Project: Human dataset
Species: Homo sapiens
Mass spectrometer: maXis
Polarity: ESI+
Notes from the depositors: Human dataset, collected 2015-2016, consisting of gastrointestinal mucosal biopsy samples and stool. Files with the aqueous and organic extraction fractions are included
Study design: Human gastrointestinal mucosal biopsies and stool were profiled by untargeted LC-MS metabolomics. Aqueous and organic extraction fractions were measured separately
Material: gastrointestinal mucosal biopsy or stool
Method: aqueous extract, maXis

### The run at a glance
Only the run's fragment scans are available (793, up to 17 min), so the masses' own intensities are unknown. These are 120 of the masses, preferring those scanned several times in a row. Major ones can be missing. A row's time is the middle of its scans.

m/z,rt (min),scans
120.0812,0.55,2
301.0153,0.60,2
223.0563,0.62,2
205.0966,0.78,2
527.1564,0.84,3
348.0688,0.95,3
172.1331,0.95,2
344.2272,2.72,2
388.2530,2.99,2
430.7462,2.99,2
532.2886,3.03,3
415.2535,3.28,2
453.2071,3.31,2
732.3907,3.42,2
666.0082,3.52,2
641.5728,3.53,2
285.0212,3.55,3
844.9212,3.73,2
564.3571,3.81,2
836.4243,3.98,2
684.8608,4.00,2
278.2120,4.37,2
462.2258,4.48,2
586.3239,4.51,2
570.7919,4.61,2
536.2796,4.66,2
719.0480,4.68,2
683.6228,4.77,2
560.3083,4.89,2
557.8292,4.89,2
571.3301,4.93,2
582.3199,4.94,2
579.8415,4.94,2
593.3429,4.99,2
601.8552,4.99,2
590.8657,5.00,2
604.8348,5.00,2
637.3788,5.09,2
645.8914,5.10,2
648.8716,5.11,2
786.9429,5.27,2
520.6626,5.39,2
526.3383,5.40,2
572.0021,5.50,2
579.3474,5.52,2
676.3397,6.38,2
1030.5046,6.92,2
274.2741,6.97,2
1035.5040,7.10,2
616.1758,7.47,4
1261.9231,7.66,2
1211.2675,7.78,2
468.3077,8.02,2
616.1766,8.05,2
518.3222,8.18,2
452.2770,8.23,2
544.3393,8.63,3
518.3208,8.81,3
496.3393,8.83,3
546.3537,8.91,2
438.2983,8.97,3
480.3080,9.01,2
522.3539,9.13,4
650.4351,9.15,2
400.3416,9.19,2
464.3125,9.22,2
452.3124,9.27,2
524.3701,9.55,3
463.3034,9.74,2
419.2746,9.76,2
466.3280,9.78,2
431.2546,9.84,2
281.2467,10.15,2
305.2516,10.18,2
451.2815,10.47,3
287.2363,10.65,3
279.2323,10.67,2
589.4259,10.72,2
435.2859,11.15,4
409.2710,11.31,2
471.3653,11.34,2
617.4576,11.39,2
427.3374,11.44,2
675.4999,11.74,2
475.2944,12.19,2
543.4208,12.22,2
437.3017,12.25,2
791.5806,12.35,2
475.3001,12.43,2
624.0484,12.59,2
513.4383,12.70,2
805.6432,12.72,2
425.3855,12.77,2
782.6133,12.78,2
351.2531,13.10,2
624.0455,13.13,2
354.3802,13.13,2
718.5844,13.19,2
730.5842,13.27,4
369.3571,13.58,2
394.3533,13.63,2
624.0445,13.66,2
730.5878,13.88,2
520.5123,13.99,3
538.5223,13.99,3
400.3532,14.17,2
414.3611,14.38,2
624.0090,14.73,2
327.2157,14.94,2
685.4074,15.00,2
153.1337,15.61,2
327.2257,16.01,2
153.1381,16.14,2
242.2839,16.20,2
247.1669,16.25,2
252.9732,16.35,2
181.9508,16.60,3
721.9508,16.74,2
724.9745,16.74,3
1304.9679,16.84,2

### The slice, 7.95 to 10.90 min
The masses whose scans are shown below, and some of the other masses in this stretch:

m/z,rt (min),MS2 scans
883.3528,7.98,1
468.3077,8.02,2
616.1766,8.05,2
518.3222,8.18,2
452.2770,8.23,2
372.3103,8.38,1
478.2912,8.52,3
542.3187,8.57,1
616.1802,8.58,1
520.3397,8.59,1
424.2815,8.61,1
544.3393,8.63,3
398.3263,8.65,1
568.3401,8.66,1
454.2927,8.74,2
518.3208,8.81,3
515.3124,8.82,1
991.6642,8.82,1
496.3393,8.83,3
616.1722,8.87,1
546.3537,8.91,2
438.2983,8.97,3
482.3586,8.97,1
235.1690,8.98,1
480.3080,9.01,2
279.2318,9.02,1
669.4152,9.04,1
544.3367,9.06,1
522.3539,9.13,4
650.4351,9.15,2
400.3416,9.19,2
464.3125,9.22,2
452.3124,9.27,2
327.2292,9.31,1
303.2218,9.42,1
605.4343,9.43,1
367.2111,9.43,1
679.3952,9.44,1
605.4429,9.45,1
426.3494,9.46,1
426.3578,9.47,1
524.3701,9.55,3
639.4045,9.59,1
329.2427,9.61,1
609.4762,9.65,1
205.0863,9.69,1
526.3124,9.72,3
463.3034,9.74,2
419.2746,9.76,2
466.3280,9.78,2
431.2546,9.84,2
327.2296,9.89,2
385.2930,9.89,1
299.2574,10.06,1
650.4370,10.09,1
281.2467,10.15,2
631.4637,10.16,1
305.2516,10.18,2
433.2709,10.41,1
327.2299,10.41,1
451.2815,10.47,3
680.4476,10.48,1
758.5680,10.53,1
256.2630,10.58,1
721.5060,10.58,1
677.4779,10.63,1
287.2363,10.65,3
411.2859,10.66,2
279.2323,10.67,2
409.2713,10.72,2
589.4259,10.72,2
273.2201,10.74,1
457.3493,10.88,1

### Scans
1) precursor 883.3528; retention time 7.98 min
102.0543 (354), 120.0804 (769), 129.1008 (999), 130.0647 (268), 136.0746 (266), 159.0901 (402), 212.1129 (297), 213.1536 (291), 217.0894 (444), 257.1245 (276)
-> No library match. Formula: undetermined. Small ions: 130.0647 C9H8N+, 120.0804 C8H10N+, 102.0543 C4H8NO2+.

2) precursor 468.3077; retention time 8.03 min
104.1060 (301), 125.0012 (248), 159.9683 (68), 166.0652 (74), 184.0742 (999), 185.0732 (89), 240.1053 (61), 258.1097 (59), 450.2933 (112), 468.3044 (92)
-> LPC 14:0, C22H46NO7P, [M+H]+; lysophosphatidylcholine by its class-specific fragments.
Assigned peaks:
m/z 104.1060 C5H14NO+
m/z 166.0652 C12H8N+
m/z 258.1097 C8H21NO6P+
m/z 450.2933 C22H45NO6P+
m/z 468.3044 C22H47NO7P+ precursor

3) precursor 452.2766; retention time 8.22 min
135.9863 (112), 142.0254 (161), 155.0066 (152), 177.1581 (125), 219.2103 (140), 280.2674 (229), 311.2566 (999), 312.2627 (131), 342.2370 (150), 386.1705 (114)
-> Level 3: LPE 16:1 | C21H42NO7P | [M+H]+. Double-bond position and branching are not determined.
Assigned peaks:
m/z 142.0254 C2H9NO4P+
m/z 219.2103 C16H27+
m/z 311.2566 C19H35O3+
m/z 342.2370 C15H37NO5P+

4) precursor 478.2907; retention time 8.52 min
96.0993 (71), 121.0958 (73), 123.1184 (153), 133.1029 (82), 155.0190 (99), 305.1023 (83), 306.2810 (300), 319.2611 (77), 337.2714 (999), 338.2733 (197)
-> Lipid: LPE 18:2 (C23H44NO7P, [M+H]+).
Assigned peaks:
m/z 319.2611 C21H35O2+
m/z 337.2714 C21H37O3+

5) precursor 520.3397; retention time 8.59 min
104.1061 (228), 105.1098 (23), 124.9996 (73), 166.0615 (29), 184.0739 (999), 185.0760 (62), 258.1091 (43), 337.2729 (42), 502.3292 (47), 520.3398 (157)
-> [M+H]+ of LPC 18:2, C26H50NO7P (rule-based lipid annotation).
Assigned peaks:
m/z 104.1061 C5H14NO+
m/z 124.9996 C2H6O4P+
m/z 258.1091 C8H21NO6P+
m/z 337.2729 C21H37O3+
m/z 502.3292 C26H49NO6P+
m/z 520.3398 C26H51NO7P+ precursor

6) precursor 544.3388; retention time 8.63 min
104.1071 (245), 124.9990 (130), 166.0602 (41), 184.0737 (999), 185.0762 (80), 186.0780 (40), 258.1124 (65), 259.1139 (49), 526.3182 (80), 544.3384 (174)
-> LPC 20:4, C28H50NO7P, [M+H]+; lysophosphatidylcholine by its class-specific fragments. Double-bond position and branching are not determined.
Assigned peaks:
m/z 104.1071 C5H14NO+
m/z 124.9990 C2H6O4P+
m/z 258.1124 C15H16NO3+
m/z 544.3384 C28H51NO7P+ precursor

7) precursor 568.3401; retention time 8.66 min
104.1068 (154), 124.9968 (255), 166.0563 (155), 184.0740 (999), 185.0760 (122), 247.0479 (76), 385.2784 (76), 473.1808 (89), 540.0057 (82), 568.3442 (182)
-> Level 3: LPC 22:6 | C30H50NO7P | [M+H]+.
Assigned peaks:
m/z 104.1068 C5H14NO+
m/z 568.3442 C30H51NO7P+ precursor

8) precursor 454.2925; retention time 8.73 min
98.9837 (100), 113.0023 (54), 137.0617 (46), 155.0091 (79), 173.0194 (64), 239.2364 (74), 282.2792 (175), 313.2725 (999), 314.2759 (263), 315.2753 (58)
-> LPE 16:0, C21H44NO7P, [M+H]+; lysophosphatidylethanolamine by its class-specific fragments. Branching and the place of the chain on the backbone are not determined.
Assigned peaks:
m/z 98.9837 H4O4P+
m/z 155.0091 C3H8O5P+
m/z 173.0194 C3H10O6P+
m/z 239.2364 C16H31O+
m/z 282.2792 C18H36NO+
m/z 313.2725 C19H37O3+

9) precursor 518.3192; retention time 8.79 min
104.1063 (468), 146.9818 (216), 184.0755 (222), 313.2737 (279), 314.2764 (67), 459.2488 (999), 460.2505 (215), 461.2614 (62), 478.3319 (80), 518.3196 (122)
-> Lipid LPC 16:0 (C24H50NO7P, [M+Na]+); chains and positions are not fixed. (p = 0.92).
Assigned peaks:
m/z 104.1063 C5H14NO+
m/z 146.9818 C2H5NaO4P+
m/z 184.0755 C12H10NO+
m/z 313.2737 C19H37O3+
m/z 459.2488 C21H41NaO7P+
m/z 461.2614 C21H43NaO7P+
m/z 478.3319 C24H49NO6P+
m/z 518.3196 C24H50NNaO7P+ precursor

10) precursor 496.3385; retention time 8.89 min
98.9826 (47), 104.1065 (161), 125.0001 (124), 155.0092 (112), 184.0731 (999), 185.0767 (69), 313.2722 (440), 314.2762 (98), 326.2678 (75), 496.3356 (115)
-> Elutes with scan 9, and the two masses fit one molecule, C24H50NO7P, as [M+Na]+ there and [M+H]+ here. lysophosphatidylcholine; LPC 16:0; C24H50NO7P; [M+H]+. The spectrum gives chain length, not branching or attachment site.
Assigned peaks:
m/z 98.9826 H4O4P+
m/z 104.1065 C5H14NO+
m/z 125.0001 C2H6O4P+
m/z 155.0092 C3H8O5P+
m/z 184.0731 C5H15NO4P+
m/z 313.2722 C19H37O3+
m/z 326.2678 C19H36NO3+
m/z 496.3356 C24H51NO7P+ precursor

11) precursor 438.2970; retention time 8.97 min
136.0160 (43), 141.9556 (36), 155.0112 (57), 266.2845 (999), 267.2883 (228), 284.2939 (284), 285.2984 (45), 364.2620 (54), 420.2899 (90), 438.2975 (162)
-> Ion C21H45NO6P+, likely [M+H]+ of C21H44NO6P; structure open. (p = 0.94).
Assigned peaks:
m/z 136.0160 C3H7NO3P+
m/z 266.2845 C18H36N+
m/z 284.2939 C18H38NO+
m/z 364.2620 C18H39NO4P+
m/z 438.2975 C21H45NO6P+ precursor

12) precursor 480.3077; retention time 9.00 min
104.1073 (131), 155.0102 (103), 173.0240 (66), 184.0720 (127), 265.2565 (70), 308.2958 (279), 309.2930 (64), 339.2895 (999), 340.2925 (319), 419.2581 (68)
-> Ion formula C23H47NO7P+; adduct and structure open. (p = 1.00). Likely class: Glycerophospholipids.
Assigned peaks:
m/z 104.1073 C5H14NO+
m/z 155.0102 C3H8O5P+
m/z 184.0720 C5H15NO4P+
m/z 308.2958 C20H38NO+
m/z 339.2895 C21H39O3+
m/z 419.2581 C21H40O6P+

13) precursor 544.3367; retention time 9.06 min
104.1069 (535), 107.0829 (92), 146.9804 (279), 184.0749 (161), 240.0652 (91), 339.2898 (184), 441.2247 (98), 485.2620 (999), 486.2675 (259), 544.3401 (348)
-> Ion formula probably C26H52NNaO7P+. (p = 0.59). Likely class: Glycerophospholipids.
Assigned peaks:
m/z 104.1069 C5H14NO+
m/z 146.9804 C2H5NaO4P+
m/z 184.0749 C12H10NO+
m/z 339.2898 C21H39O3+
m/z 485.2620 C23H43NaO7P+
m/z 544.3401 C26H52NNaO7P+ precursor

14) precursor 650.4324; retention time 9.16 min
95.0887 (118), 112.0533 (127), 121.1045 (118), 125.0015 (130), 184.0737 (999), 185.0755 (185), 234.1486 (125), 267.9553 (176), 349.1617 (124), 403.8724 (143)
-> Probably PC 25:1;O, C33H64NO9P, as [M+H]+. This scan alone may not settle the call. (p = 0.71).
Assigned peaks:
m/z 234.1486 C14H20NO2+

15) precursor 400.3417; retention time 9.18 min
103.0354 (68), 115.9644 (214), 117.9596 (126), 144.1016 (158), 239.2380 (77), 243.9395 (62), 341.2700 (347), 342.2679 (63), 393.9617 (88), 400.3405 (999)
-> Ion formula C23H46NO4+; adduct and structure open.

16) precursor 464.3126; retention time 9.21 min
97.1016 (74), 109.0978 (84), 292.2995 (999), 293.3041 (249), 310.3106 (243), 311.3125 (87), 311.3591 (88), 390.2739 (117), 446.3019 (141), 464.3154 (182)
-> Ion C23H47NO6P+, likely [M+H]+ of C23H46NO6P; structure open. (p = 0.91).
Candidates for C23H46NO6P [M+H]+, with the chance of each:
CCCCCC=CCC=CCCCCCCCCNCCOP(=O)(O)OCC(O)CO (in silico) 14%
none of these 86%
Assigned peaks:
m/z 97.1016 C7H13+
m/z 292.2995 C20H38N+
m/z 310.3106 C20H40NO+
m/z 390.2739 C20H41NO4P+
m/z 446.3019 C23H45NO5P+
m/z 464.3154 C23H47NO6P+ precursor

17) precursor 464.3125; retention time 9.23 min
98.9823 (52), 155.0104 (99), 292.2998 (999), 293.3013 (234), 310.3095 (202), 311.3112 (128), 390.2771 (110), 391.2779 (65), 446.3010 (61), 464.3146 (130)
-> Ion C23H47NO6P+, likely [M+H]+ of C23H46NO6P; structure open. (p = 0.95). Likely class: Glycerophospholipids.
Candidates for C23H46NO6P [M+H]+, with the chance of each:
CCCCCC=CCC=CCCCCCCCCNCCOP(=O)(O)OCC(O)CO (in silico) 14%
none of these 86%
Assigned peaks:
m/z 155.0104 C3H8O5P+
m/z 292.2998 C20H38N+
m/z 310.3095 C20H40NO+
m/z 390.2771 C20H41NO4P+
m/z 446.3010 C23H45NO5P+
m/z 464.3146 C23H47NO6P+ precursor

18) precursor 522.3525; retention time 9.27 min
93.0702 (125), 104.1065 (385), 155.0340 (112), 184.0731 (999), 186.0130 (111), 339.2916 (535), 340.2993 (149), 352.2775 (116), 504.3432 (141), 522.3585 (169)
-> [M+H]+ of LPC 18:1, C26H52NO7P (rule-based lipid annotation). Double-bond position and branching are not determined.
Assigned peaks:
m/z 93.0702 C7H9+
m/z 104.1065 C5H14NO+
m/z 155.0340 C7H7O4+
m/z 184.0731 C5H15NO4P+
m/z 340.2993 C24H38N+
m/z 504.3432 C26H51NO6P+
m/z 522.3585 C26H53NO7P+ precursor

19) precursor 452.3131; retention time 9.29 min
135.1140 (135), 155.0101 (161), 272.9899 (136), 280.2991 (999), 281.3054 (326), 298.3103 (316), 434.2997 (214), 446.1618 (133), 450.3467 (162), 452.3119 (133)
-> Ion formula C22H47NO6P+; adduct and structure open. This scan alone may not settle the call.

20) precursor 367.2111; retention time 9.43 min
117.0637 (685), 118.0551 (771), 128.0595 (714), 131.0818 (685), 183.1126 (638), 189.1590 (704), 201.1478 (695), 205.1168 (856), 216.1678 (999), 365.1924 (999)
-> Ion formula probably C18H32NaO6+. This spectrum alone may not be enough to confirm it. Much of the strong signal is not assigned to this ion.

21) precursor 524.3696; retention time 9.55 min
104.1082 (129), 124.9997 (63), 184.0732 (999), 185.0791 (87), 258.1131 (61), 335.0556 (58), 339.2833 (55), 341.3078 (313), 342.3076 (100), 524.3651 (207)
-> Ion formula C26H55NO7P+; adduct and structure open. (p = 1.00). Likely class: Glycerophospholipids.
Assigned peaks:
m/z 124.9997 C2H6O4P+
m/z 184.0732 C5H15NO4P+
m/z 524.3651 C26H55NO7P+ precursor

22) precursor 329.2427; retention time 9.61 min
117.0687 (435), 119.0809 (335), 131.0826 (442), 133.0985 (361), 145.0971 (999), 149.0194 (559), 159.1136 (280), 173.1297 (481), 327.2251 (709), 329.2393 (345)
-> Ion formula probably C20H34NaO2+. Another ion of the same compound would help confirm this. (p = 0.53).
Assigned peaks:
m/z 117.0687 C9H9+

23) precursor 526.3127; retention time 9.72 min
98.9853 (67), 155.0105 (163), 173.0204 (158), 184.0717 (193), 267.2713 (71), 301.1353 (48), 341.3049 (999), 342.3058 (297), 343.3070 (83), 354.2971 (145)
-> Probably LPS 18:0, C24H48NO9P, as [M+H]+. (p = 0.89).
Assigned peaks:
m/z 155.0105 C3H8O5P+
m/z 173.0204 C3H10O6P+
m/z 184.0717 C5H15NO4P+
m/z 341.3049 C21H41O3+
m/z 354.2971 C21H40NO3+

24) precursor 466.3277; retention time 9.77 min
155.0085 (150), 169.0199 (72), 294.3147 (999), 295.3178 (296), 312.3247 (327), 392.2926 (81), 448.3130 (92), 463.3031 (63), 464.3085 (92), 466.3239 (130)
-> Ion C23H49NO6P+, likely [M+H]+ of C23H48NO6P; structure open. (p = 0.93). Likely class: Glycerophospholipids.
Candidates for C23H48NO6P [M+H]+, with the chance of each:
CCCCCCCCC=CCCCCCCCCNCCOP(=O)(O)OCC(O)CO (in silico) 9%
none of these 91%
Assigned peaks:
m/z 294.3147 C20H40N+
m/z 312.3247 C20H42NO+
m/z 392.2926 C20H43NO4P+
m/z 466.3239 C23H49NO6P+ precursor

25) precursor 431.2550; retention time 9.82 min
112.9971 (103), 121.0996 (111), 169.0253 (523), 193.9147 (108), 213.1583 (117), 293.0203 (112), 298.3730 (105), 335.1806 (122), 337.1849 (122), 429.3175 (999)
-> Ion formula probably C22H40O6P+. Another ion of the same compound would help confirm this. Much of the strong signal is not assigned to this ion.

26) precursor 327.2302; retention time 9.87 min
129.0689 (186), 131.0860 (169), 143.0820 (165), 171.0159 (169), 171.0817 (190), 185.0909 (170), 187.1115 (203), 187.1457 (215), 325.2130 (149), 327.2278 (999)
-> Ion formula probably C22H31O2+.

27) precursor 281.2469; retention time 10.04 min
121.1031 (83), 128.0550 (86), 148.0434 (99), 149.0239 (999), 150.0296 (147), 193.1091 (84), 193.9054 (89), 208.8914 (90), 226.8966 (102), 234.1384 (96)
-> Ion formula probably C18H33O2+. This scan alone may not settle the call. Much of the strong signal is not assigned to this ion.

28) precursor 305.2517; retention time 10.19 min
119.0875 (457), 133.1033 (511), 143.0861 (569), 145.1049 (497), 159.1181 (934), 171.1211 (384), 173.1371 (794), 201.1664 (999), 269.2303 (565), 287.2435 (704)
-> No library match. Formula: undetermined. Precursor loses 2 H2O to 269.2303.

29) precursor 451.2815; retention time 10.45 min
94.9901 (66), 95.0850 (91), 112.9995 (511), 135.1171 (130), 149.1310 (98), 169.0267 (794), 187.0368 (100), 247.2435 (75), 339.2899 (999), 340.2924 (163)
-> [M+H]+ of C22H43O7P; a weak lead is CCCCCCCCC=CCCCCCCCC(=O)OCC(O)COP(=O)(O)OC or something close to it. (p = 0.50). Likely class: Glycerophospholipids.
Assigned peaks:
m/z 94.9901 CH4O3P+
m/z 95.0850 C7H11+
m/z 112.9995 CH6O4P+
m/z 135.1171 C10H15+
m/z 149.1310 C11H17+
m/z 339.2899 C21H39O3+

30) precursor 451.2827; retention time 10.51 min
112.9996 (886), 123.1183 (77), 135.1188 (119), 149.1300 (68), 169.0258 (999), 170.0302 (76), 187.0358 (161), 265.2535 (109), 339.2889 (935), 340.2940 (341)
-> [M+H]+ of C22H43O7P; a weak lead is CCCCCCCCC=CCCCCCCCC(=O)OCC(O)COP(=O)(O)OC or something close to it. (p = 0.51). Likely class: Glycerophospholipids.
Assigned peaks:
m/z 112.9996 CH6O4P+
m/z 169.0258 C4H10O5P+
m/z 187.0358 C4H12O6P+
m/z 265.2535 C18H33O+
m/z 339.2889 C21H39O3+

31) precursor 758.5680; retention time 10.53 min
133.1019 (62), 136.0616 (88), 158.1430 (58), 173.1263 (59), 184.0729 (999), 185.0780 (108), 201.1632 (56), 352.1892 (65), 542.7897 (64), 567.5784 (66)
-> Fragments are those of a phosphatidylcholine. Mass fits PC 34:2, C42H80NO8P, as [M+H]+.
Assigned peaks:
m/z 133.1019 C10H13+
m/z 184.0729 C5H15NO4P+
m/z 201.1632 C15H21+

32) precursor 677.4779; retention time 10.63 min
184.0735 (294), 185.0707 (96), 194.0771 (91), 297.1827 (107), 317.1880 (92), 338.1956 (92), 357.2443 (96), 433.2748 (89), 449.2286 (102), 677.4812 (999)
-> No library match. Formula: undetermined.

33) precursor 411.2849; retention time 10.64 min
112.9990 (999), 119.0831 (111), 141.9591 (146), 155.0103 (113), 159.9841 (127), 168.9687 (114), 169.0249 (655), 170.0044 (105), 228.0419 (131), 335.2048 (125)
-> Ion formula probably C20H44O6P+. (p = 0.76).
Candidates for C20H43O6P [M+H]+, with the chance of each:
mlpa(O-16:0), CCCCCCCCCCCCCCCCOCC(O)COP(=O)(O)OC 40%
2,3-dioctoxypropyl methyl hydrogen phosphate, CCCCCCCCOCC(COP(=O)(O)OC)OCCCCCCCC 9%
none of these 51%
Assigned peaks:
m/z 112.9990 CH6O4P+
m/z 155.0103 C3H8O5P+
m/z 169.0249 C4H10O5P+

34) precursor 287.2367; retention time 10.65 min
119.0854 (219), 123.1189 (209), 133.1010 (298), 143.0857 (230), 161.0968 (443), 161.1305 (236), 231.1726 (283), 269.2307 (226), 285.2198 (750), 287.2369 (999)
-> Ion formula C20H31O+; adduct and structure open.

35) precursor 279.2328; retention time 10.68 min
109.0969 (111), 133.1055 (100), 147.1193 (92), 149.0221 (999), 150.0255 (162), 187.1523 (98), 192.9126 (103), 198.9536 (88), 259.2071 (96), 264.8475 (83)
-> Ion formula C18H31O2+; adduct and structure open. This scan alone may not settle the call. Much of the strong signal is not assigned to this ion.

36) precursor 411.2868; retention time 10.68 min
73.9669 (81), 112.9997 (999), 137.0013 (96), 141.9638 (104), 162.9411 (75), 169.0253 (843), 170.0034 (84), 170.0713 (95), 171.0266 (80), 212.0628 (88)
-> Ion formula probably C20H44O6P+. (p = 0.76).
Candidates for C20H43O6P [M+H]+, with the chance of each:
mlpa(O-16:0), CCCCCCCCCCCCCCCCOCC(O)COP(=O)(O)OC 40%
2,3-dioctoxypropyl methyl hydrogen phosphate, CCCCCCCCOCC(COP(=O)(O)OC)OCCCCCCCC 13%
none of these 47%
Assigned peaks:
m/z 112.9997 CH6O4P+
m/z 169.0253 C4H10O5P+

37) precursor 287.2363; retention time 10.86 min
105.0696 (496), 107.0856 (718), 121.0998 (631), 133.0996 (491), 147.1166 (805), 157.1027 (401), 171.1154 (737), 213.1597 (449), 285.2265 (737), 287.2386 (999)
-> Ion formula C20H31O+; adduct and structure open.

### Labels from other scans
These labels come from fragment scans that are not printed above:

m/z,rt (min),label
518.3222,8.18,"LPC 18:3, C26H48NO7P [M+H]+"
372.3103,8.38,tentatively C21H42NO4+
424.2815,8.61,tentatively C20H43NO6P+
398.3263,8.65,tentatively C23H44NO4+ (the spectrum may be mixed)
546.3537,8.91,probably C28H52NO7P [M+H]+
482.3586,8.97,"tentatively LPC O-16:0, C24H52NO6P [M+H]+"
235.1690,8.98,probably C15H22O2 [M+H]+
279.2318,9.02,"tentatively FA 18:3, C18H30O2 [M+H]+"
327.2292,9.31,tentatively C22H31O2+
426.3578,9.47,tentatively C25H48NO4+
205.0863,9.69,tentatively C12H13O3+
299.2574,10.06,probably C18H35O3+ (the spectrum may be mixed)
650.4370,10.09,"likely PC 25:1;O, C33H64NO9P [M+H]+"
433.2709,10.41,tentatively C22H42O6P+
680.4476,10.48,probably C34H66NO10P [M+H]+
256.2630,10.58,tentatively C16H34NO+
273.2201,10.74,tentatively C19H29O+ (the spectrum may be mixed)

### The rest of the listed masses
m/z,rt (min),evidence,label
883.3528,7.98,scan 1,unlabelled
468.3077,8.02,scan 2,"LPC 14:0, C22H46NO7P [M+H]+"
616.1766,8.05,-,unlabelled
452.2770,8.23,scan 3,"LPE 16:1, C21H42NO7P [M+H]+"
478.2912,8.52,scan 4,"LPE 18:2, C23H44NO7P [M+H]+"
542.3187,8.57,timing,probably [M+Na]+ of the molecule that gives 520.3397 (LPC 18:2)
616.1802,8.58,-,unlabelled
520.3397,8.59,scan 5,"LPC 18:2, C26H50NO7P [M+H]+"
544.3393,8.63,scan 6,"LPC 20:4, C28H50NO7P [M+H]+"
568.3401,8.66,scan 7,"LPC 22:6, C30H50NO7P [M+H]+"
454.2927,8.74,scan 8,"LPE 16:0, C21H44NO7P [M+H]+"
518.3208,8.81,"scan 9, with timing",probably [M+Na]+ of the molecule that gives 496.3393 (LPC 16:0)
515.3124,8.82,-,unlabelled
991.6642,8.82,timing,probably [2M+H]+ of the molecule that gives 496.3393 (LPC 16:0)
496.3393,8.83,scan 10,"LPC 16:0, C24H50NO7P [M+H]+"
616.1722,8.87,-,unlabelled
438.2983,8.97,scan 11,probably C21H44NO6P [M+H]+
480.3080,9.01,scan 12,C23H47NO7P+
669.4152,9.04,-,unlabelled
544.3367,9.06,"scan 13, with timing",probably [M+Na]+ of the molecule that gives 522.3539 (LPC 18:1)
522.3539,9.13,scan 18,"LPC 18:1, C26H52NO7P [M+H]+"
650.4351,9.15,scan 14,"likely PC 25:1;O, C33H64NO9P [M+H]+"
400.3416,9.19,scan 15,probably C23H46NO4+
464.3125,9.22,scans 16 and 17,probably C23H46NO6P [M+H]+
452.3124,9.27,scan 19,probably C22H47NO6P+
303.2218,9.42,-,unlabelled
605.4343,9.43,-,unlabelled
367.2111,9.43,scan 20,tentatively C18H32NaO6+ (the spectrum may be mixed)
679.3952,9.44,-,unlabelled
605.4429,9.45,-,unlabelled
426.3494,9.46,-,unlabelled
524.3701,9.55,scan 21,C26H55NO7P+
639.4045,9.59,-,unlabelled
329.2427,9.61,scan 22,tentatively C20H34NaO2+
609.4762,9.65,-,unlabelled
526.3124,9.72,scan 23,"likely LPS 18:0, C24H48NO9P [M+H]+"
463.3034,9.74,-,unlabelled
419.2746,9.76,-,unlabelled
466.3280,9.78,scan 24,probably C23H48NO6P [M+H]+
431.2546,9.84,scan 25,tentatively C22H40O6P+ (the spectrum may be mixed)
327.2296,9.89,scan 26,tentatively C22H31O2+
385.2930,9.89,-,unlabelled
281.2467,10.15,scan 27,tentatively C18H33O2+ (the spectrum may be mixed)
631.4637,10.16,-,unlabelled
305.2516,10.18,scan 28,unlabelled
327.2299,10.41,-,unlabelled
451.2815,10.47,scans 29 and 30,"tentatively CCCCCCCCC=CCCCCCCCC(=O)OCC(O)COP(=O)(O)OC or an isomer, C22H43O7P [M+H]+"
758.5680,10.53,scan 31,"PC 34:2, C42H80NO8P [M+H]+"
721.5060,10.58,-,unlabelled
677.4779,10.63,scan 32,unlabelled
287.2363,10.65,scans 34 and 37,probably C20H31O+
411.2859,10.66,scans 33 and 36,tentatively C20H44O6P+
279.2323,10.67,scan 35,probably C18H31O2+ (the spectrum may be mixed)
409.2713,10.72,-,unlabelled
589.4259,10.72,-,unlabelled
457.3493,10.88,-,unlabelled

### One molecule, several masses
- At 8.59 min, 2 masses probably come from one molecule, LPC 18:2 (C26H50NO7P): 520.3397 [M+H]+ and 542.3187 [M+Na]+.
- At 8.83 min, 3 masses probably come from one molecule, LPC 16:0 (C24H50NO7P): 496.3393 [M+H]+, 518.3208 [M+Na]+ and 991.6642 [2M+H]+.
- At 9.13 min, 2 masses probably come from one molecule, LPC 18:1 (C26H52NO7P): 522.3539 [M+H]+ and 544.3367 [M+Na]+.